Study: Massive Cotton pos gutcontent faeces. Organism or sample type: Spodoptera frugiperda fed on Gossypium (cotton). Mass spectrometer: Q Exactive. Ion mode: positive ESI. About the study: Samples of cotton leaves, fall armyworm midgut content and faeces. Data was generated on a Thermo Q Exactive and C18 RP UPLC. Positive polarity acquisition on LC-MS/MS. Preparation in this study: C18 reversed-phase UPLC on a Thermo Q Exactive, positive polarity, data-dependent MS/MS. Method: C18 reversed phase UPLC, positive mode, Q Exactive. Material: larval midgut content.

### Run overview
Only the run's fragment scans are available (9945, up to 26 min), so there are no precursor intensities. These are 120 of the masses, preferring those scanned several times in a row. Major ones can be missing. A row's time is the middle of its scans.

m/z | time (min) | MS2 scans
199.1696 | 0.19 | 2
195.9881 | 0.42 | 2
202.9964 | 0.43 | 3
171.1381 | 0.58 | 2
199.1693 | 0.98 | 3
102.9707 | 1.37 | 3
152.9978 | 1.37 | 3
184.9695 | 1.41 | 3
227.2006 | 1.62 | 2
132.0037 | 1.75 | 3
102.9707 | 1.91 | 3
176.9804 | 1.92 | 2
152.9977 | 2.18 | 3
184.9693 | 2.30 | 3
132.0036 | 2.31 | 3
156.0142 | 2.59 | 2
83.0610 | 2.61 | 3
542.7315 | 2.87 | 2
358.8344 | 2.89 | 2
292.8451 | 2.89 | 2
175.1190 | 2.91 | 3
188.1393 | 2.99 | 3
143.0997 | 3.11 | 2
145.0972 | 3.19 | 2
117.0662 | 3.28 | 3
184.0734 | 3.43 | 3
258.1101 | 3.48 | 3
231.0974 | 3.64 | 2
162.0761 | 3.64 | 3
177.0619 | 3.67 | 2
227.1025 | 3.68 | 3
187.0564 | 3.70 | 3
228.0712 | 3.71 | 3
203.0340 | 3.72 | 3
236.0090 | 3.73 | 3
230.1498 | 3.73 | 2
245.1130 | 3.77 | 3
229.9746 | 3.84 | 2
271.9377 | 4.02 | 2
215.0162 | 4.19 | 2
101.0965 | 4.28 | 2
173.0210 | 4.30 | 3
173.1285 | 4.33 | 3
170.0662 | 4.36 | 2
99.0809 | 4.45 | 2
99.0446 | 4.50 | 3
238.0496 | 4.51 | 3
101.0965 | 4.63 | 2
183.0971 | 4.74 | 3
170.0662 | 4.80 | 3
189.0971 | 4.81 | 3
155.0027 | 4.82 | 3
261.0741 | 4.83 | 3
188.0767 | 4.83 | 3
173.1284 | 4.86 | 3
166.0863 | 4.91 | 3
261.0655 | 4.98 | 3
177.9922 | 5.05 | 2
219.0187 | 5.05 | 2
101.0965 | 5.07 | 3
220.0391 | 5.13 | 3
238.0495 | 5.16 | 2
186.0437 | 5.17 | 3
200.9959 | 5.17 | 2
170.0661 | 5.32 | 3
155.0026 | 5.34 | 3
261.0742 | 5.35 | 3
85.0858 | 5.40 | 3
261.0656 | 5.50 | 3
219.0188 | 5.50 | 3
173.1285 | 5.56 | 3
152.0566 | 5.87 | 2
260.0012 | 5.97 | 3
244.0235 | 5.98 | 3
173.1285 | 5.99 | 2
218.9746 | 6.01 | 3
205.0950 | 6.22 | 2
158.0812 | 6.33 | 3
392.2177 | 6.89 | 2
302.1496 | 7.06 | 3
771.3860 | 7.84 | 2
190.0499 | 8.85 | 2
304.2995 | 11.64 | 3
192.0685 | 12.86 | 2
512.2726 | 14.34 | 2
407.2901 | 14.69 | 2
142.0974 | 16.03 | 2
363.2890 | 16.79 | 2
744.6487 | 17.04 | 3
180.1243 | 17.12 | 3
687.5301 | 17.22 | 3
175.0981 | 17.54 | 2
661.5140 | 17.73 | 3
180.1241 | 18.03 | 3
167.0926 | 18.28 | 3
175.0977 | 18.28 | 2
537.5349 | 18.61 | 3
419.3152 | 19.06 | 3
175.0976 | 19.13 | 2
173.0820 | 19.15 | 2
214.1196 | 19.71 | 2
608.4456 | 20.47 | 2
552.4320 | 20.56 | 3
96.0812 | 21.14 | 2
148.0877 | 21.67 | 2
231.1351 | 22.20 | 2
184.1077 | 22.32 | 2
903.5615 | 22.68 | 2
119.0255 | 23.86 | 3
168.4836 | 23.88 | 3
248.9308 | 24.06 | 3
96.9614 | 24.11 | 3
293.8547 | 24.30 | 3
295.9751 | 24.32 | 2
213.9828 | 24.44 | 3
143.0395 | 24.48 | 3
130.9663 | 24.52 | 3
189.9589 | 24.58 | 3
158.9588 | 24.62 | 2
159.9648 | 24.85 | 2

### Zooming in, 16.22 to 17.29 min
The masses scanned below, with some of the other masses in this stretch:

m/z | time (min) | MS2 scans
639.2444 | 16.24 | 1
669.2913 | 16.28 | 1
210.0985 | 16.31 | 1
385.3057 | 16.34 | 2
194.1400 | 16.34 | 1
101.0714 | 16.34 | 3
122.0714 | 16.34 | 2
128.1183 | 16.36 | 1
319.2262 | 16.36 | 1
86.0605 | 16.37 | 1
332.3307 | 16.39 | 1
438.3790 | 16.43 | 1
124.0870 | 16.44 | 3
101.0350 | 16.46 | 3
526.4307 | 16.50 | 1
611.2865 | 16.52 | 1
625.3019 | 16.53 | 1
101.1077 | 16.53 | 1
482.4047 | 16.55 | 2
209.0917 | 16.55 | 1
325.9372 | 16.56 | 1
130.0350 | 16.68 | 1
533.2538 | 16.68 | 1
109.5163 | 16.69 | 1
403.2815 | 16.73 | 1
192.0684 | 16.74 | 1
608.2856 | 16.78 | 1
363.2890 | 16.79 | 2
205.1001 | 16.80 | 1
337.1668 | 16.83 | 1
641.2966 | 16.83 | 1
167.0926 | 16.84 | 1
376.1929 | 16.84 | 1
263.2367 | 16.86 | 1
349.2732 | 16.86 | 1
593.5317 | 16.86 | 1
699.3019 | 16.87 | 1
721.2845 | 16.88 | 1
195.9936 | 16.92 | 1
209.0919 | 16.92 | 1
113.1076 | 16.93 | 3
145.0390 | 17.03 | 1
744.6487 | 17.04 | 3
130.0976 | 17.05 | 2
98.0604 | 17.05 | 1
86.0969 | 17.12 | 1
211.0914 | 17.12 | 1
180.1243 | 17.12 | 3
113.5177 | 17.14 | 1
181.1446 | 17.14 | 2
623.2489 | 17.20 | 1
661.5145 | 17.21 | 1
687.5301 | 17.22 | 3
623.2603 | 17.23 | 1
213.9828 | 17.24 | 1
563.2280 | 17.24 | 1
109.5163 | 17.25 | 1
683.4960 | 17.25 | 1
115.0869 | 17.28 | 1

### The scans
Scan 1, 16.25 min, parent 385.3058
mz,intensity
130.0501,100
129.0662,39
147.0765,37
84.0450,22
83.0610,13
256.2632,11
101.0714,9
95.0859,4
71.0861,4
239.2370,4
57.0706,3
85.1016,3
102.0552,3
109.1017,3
Gln-C16:0, C21H40N2O4, [M+H]+, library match (level 2). SMILES C(C)CCCCCCCCCCCCCC(=O)NC(CCC(N)=O)C(=O)O Chain isomers are possible.
Peak formulas, by exact mass: 83.0610: C4H7N2+ | 84.0450: C4H6NO+ | 85.1016: C6H13+ | 95.0859: C7H11+ | 101.0714: C4H9N2O+ | 102.0552: C4H8NO2+ | 109.1017: C8H13+ | 129.0662: C5H9N2O2+ | 130.0501: C5H8NO3+ | 147.0765: C5H11N2O3+ | 239.2370: C16H31O+ | 256.2632: C16H34NO+

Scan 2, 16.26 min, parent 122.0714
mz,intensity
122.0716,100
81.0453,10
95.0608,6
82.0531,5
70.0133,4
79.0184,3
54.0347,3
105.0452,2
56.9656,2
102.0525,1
Composition C6H8N3+; not identified further. (p = 1.00).
Peak formulas, by exact mass: 54.0347: C3H4N+ (loss of C3H4N2) | 81.0453: C4H5N2+ (loss of C2H3N) | 95.0608: C5H7N2+ (loss of HCN) | 105.0452: C6H5N2+ (loss of NH3) | 122.0716: C6H8N3+ precursor

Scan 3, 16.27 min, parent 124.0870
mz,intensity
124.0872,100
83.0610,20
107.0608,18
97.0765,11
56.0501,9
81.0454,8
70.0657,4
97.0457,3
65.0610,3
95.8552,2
Composition C6H10N3+; not identified further. (p = 1.00).
Peak formulas, by exact mass: 56.0501: C3H6N+ (loss of C3H4N2) | 70.0657: C4H8N+ (loss of C2H2N2) | 81.0454: C4H5N2+ (loss of C2H5N) | 83.0610: C4H7N2+ (loss of C2H3N) | 97.0765: C5H9N2+ (loss of HCN) | 107.0608: C6H7N2+ (loss of NH3) | 124.0872: C6H10N3+ precursor

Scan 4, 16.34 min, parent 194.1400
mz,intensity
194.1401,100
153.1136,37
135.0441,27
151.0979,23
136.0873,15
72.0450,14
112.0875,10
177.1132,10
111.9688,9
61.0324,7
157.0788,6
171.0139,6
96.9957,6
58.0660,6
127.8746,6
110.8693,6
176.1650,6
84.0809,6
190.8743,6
Composition C9H16N5+; not identified further. (p = 0.96).
Peak formulas, by exact mass: 58.0660: C3H8N+ | 84.0809: C5H10N+ | 112.0875: C5H10N3+ (loss of C4H6N2) | 136.0873: C7H10N3+ (loss of C2H6N2) | 151.0979: C7H11N4+ (loss of C2H5N) | 153.1136: C7H13N4+ (loss of C2H3N) | 194.1401: C9H16N5+ precursor

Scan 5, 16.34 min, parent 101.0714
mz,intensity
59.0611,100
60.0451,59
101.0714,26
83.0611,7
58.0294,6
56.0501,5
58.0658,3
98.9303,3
Composition C4H9N2O+; not identified further. (p = 0.95).
Peak formulas, by exact mass: 56.0501: C3H6N+ (loss of CH3NO) | 58.0294: C2H4NO+ (loss of C2H5N) | 59.0611: C2H7N2+ (loss of C2H2O) | 60.0451: C2H6NO+ (loss of C2H3N) | 83.0611: C4H7N2+ (loss of H2O) | 101.0714: C4H9N2O+ precursor

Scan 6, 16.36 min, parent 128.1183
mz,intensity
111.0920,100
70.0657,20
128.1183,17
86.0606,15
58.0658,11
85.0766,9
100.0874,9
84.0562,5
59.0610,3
Composition C6H14N3+; not identified further. (p = 1.00).
Structure candidates for C6H13N3 [M+H]+, most likely first: (2-methyl-1,4,5,6-tetrahydropyrimidin-6-yl)methanamine, CC1=NCCC(CN)N1: 12% | 3-(3-aminopropylamino)propanenitrile, N#CCCNCCCN: 6% | not listed: 82%
Peak formulas, by exact mass: 58.0658: C3H8N+ (loss of C3H6N2) | 70.0657: C4H8N+ (loss of C2H6N2) | 84.0562: C3H6N3+ (loss of C3H8) | 85.0766: C4H9N2+ (loss of C2H5N) | 100.0874: C4H10N3+ (loss of C2H4) | 111.0920: C6H11N2+ (loss of NH3) | 128.1183: C6H14N3+ precursor

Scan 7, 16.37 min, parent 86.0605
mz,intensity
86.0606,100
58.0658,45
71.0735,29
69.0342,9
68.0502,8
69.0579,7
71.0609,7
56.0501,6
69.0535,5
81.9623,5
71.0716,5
Best ion formula, uncertain: C4H8NO+. (p = 0.68).
Peak formulas, by exact mass: 56.0501: C3H6N+ (loss of CH2O) | 58.0658: C3H8N+ (loss of CO) | 68.0502: C4H6N+ (loss of H2O) | 69.0342: C4H5O+ (loss of NH3) | 86.0606: C4H8NO+ precursor

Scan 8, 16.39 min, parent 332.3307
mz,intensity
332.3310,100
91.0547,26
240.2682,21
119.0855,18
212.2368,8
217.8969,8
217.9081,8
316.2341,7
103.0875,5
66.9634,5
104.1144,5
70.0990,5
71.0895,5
Likely Benzyl-dimethyl-tetradecylammonium, CCCCCCCCCCCCCC[N+](C)(C)Cc1ccccc1 or a close isomer (C23H42N, [M]+). (p = 0.88). Likely class: Benzene and substituted derivatives.
Structure candidates, most likely first: Benzyl-dimethyl-tetradecylammonium, CCCCCCCCCCCCCC[N+](C)(C)Cc1ccccc1 as [M]+: 39% | N-(1-phenylpropan-2-yl)tetradecan-1-amine, CCCCCCCCCCCCCCNC(C)Cc1ccccc1 as [M+H]+: 4% | not listed: 57%
Peak formulas, by exact mass: 91.0547: C7H7+ | 119.0855: C9H11+ | 240.2682: C16H34N+ (loss of C7H8) | 332.3310: C23H42N+ precursor

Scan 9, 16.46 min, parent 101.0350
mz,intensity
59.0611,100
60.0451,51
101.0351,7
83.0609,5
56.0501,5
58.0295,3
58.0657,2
Best ion formula, uncertain: C3H5N2O2+. Much of the strong signal is not assigned to this ion.

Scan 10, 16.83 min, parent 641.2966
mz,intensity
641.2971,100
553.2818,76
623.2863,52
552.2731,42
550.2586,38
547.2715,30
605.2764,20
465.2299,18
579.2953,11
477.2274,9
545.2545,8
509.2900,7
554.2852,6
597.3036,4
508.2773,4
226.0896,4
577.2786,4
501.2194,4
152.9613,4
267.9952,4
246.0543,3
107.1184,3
C36H41N4O7+; most likely C36H40N4O7 as [M+H]+. No structure assigned. (p = 0.75).
Peak formulas, by exact mass: 477.2274: C29H33O6+ | 501.2194: C33H29N2O3+ | 552.2731: C30H38N3O7+ (loss of C6H3N) | 553.2818: C33H37N4O4+ (loss of C3H4O3) | 605.2764: C36H37N4O5+ (loss of 2 H2O) | 623.2863: C36H39N4O6+ (loss of H2O) | 641.2971: C36H41N4O7+ precursor

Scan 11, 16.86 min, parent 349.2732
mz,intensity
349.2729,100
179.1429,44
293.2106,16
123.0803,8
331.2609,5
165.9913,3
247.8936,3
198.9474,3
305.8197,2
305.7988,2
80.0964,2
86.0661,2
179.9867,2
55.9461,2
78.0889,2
C22H37O3+; most likely C22H36O3 as [M+H]+. No structure assigned. A better scan would help confirm this. (p = 0.89).
Structure candidates for C22H36O3 [M+H]+, most likely first: 12,15-Epoxy-13,14-dimethyleicosa-10,12,14-trienoic acid, CCCCCc1oc(C=CCCCCCCCCC(=O)O)c(C)c1C: 45% | 10-(4-octylfuran-3-yl)dec-8-enoic acid, CCCCCCCCc1cocc1CC=CCCCCCCC(=O)O: 4% | not listed: 51%
Peak formulas, by exact mass: 123.0803: C8H11O+ | 179.1429: C12H19O+ | 349.2729: C22H37O3+ precursor

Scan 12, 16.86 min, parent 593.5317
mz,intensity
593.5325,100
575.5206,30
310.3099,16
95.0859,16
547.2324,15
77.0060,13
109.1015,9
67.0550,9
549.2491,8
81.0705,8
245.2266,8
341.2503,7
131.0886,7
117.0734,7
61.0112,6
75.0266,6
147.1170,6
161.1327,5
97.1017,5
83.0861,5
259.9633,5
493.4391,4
Fragments with one fitting formula: 161.1327 C12H17+, 147.1170 C11H15+, 109.1015 C8H13+, 97.1017 C7H13+, 95.0859 C7H11+, 83.0861 C6H11+, 81.0705 C6H9+, 67.0550 C5H7+.

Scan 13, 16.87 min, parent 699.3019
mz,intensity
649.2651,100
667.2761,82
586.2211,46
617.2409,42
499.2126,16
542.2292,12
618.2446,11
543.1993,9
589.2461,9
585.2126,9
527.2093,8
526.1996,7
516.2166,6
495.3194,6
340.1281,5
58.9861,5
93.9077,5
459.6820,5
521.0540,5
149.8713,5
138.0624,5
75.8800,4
Best ion formula, uncertain: C38H43N4O9+. The call may need more than this one scan. (p = 0.55).
Peak formulas, by exact mass: 499.2126: C31H31O6+ | 526.1996: C30H28N3O6+ | 527.2093: C32H31O7+ | 542.2292: C31H32N3O6+ | 586.2211: C32H32N3O8+ | 617.2409: C36H33N4O6+ | 649.2651: C37H37N4O7+ | 667.2761: C37H39N4O8+ (loss of CH4O)

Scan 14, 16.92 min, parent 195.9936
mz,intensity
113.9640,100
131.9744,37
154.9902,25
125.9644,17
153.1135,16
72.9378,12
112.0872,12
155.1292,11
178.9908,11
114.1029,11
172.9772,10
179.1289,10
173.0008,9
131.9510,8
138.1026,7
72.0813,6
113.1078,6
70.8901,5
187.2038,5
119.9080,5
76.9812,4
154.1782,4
Reads as inorganic or metal-containing ion. (p = 0.80)

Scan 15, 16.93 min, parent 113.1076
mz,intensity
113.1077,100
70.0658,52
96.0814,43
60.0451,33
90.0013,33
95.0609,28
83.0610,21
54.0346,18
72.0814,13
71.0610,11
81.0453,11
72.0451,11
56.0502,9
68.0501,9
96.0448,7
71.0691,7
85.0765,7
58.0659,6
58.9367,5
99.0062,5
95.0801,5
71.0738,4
C6H13N2+; most likely C6H12N2 as [M+H]+. No structure assigned. (p = 0.82).
Structure candidates for C6H14N2O [M+H-H2O]+, most likely first: N-acetylputrescine, CC(=O)NCCCCN: 14% | not listed: 86%
Peak formulas, by exact mass: 54.0346: C3H4N+ (loss of C3H9N) | 56.0502: C3H6N+ (loss of C3H7N) | 58.0659: C3H8N+ (loss of C3H5N) | 68.0501: C4H6N+ (loss of C2H7N) | 70.0658: C4H8N+ (loss of C2H5N) | 71.0610: C3H7N2+ (loss of C3H6) | 72.0814: C4H10N+ (loss of C2H3N) | 83.0610: C4H7N2+ (loss of C2H6) | 85.0765: C4H9N2+ (loss of C2H4) | 96.0814: C6H10N+ (loss of NH3) | 113.1077: C6H13N2+ precursor

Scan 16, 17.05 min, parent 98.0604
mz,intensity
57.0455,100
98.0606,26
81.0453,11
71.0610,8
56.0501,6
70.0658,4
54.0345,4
Fragments with one fitting formula: 57.0455 C2H5N2+, 56.0501 C3H6N+.

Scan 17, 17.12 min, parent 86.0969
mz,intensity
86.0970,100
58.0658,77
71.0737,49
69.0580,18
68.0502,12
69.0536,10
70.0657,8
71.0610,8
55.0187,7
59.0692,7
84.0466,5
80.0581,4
C5H12N+; most likely C5H11N as [M+H]+. No structure assigned. (p = 0.89).
Peak formulas, by exact mass: 58.0658: C3H8N+ (loss of C2H4) | 70.0657: C4H8N+ (loss of CH4) | 86.0970: C5H12N+ precursor

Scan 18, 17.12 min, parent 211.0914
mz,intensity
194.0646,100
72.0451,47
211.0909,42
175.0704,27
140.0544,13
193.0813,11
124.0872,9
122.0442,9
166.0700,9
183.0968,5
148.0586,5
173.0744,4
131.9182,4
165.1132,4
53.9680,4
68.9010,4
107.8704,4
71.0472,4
Precursor loses NH3 to 194.0646, H2O to 193.0813, 2 H2O to 175.0704. Fragments with one fitting formula: 72.0451 C3H6NO+.

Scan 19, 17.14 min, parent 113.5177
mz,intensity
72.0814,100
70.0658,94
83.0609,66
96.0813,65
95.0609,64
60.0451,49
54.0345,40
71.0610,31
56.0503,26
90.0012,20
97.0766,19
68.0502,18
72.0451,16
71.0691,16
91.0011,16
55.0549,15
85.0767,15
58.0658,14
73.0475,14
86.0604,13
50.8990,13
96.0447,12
Not annotated.

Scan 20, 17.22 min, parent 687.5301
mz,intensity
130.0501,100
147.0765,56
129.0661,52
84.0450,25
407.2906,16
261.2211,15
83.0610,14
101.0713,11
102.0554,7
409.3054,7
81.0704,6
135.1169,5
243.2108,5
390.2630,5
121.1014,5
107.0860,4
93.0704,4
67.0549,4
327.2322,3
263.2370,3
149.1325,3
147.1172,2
[M+H]+ of C41H70N2O6; a weak lead is CCCCCC=CCC=CCCCCCCCC(=O)OC(C)CCCC=CCC=CCCCCCCCC(=O)NC(CCC(N)=O)C(=O)O or something close to it. (p = 0.52). Likely class: Carboxylic acids and derivatives.
Structure candidates for C41H70N2O6 [M+H]+, most likely first: CCCCCC=CCC=CCCCCCCCC(=O)OC(C)CCCC=CCC=CCCCCCCCC(=O)NC(CCC(N)=O)C(=O)O: 42% | CCCCCC=CCC=CCCCCCCCC(=O)OC(C=CCC=CCCCCC)CCCCCCC(=O)NC(CCC(N)=O)C(=O)O (in silico): 4% | not listed: 54%
Peak formulas, by exact mass: 81.0704: C6H9+ | 83.0610: C4H7N2+ | 84.0450: C4H6NO+ | 101.0713: C4H9N2O+ | 102.0554: C4H8NO2+ | 107.0860: C8H11+ | 121.1014: C9H13+ | 129.0661: C5H9N2O2+ | 130.0501: C5H8NO3+ | 135.1169: C10H15+ | 147.0765: C5H11N2O3+ | 243.2108: C18H27+ | 261.2211: C18H29O+ | 407.2906: C23H39N2O4+ | 409.3054: C23H41N2O4+

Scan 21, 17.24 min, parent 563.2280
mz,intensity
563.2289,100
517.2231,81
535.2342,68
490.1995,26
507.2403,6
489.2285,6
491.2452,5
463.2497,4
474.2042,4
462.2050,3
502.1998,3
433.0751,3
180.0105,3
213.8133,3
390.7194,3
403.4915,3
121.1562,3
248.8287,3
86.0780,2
Precursor loses CO to 535.2342, CH2O2 to 517.2231. Formula candidates: C32H35O9+ 0.86. The first would be C32H34O9 as [M+H]+. Assuming C32H35O9+: assigned ions: 535.2342 C31H35O8+, 517.2231 C31H33O7+, 507.2403 C30H35O7+, 491.2452 C30H35O6+, 489.2285 C30H33O6+, 463.2497 C29H35O5+.

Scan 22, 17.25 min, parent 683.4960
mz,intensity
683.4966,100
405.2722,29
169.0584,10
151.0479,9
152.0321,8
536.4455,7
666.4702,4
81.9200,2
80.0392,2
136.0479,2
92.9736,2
C39H68N2NaO6+; most likely C39H68N2O6 as [M+Na]+. No structure assigned. This ion alone may not settle the call. (p = 0.82).
Peak formulas, by exact mass: 151.0479: C5H8N2NaO2+ | 152.0321: C5H7NNaO3+ | 169.0584: C5H10N2NaO3+ | 405.2722: C21H38N2NaO4+ | 666.4702: C39H65NNaO6+ (loss of NH3) | 683.4966: C39H68N2NaO6+ precursor

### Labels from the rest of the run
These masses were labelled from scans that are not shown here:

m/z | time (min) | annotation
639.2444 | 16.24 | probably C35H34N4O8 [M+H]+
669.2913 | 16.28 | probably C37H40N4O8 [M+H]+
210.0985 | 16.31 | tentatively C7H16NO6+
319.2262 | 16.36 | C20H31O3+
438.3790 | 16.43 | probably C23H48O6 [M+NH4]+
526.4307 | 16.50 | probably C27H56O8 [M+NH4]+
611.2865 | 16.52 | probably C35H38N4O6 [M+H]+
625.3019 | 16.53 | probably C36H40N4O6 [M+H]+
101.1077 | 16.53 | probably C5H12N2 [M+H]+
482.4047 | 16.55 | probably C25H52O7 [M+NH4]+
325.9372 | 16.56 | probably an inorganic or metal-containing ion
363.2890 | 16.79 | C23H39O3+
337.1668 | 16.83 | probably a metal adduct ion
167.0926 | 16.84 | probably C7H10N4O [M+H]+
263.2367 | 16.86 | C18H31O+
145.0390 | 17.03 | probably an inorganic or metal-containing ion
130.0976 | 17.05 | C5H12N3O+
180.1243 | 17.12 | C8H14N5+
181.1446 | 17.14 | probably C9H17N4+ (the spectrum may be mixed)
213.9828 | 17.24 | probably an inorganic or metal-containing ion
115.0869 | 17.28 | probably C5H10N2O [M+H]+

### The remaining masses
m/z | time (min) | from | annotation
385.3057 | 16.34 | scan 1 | putatively Gln-C16:0 or an isomer, C21H40N2O4 [M+H]+
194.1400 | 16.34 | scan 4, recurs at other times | C9H16N5+ (perhaps background, or a peak's tail)
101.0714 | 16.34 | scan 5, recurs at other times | C4H9N2O+ (perhaps background, or a peak's tail)
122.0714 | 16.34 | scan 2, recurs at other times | C6H8N3+ (perhaps background, or a peak's tail)
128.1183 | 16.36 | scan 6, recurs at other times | C6H14N3+ (perhaps background, or a peak's tail)
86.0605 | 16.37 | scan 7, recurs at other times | tentatively C4H8NO+ (perhaps background, or a peak's tail)
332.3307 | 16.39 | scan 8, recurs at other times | likely Benzyl-dimethyl-tetradecylammonium or an isomer, C23H42N [M]+, usually a lab contaminant (perhaps background, or a peak's tail)
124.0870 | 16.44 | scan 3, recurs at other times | C6H10N3+ (perhaps background, or a peak's tail)
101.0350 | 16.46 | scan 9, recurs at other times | tentatively C3H5N2O2+ (the spectrum may be mixed) (perhaps background, or a peak's tail)
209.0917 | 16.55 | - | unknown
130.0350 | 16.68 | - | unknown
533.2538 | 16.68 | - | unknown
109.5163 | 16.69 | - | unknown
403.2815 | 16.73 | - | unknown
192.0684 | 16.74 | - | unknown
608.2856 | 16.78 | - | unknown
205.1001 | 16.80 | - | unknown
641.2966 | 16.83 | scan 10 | probably C36H40N4O7 [M+H]+
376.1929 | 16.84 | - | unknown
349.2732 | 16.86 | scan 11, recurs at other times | probably C22H36O3 [M+H]+ (perhaps background, or a peak's tail)
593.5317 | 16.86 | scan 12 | unknown
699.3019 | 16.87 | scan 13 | tentatively C38H43N4O9+
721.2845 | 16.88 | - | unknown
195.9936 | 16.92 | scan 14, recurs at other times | probably an inorganic or metal-containing ion (perhaps background, or a peak's tail)
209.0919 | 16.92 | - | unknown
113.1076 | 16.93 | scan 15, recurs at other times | probably C6H12N2 [M+H]+ (perhaps background, or a peak's tail)
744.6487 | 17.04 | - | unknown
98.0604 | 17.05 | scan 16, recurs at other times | unknown (perhaps background, or a peak's tail)
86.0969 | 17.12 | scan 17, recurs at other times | probably C5H11N [M+H]+ (perhaps background, or a peak's tail)
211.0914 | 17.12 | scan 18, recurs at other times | unknown (perhaps background, or a peak's tail)
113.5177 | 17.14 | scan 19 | unknown
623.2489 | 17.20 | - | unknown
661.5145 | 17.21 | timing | probably [M+H]+ of the molecule that gives 683.4960 (C39H68N2O6)
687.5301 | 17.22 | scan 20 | tentatively CCCCCC=CCC=CCCCCCCCC(=O)OC(C)CCCC=CCC=CCCCCCCCC(=O)NC(CCC(N)=O)C(=O)O or an isomer, C41H70N2O6 [M+H]+
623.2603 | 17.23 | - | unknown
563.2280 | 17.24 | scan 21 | unknown
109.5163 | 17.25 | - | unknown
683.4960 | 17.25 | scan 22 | probably C39H68N2O6 [M+Na]+

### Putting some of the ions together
- At 17.25 min, 2 masses probably come from one molecule, C39H68N2O6: 683.4960 [M+Na]+ and 661.5145 [M+H]+.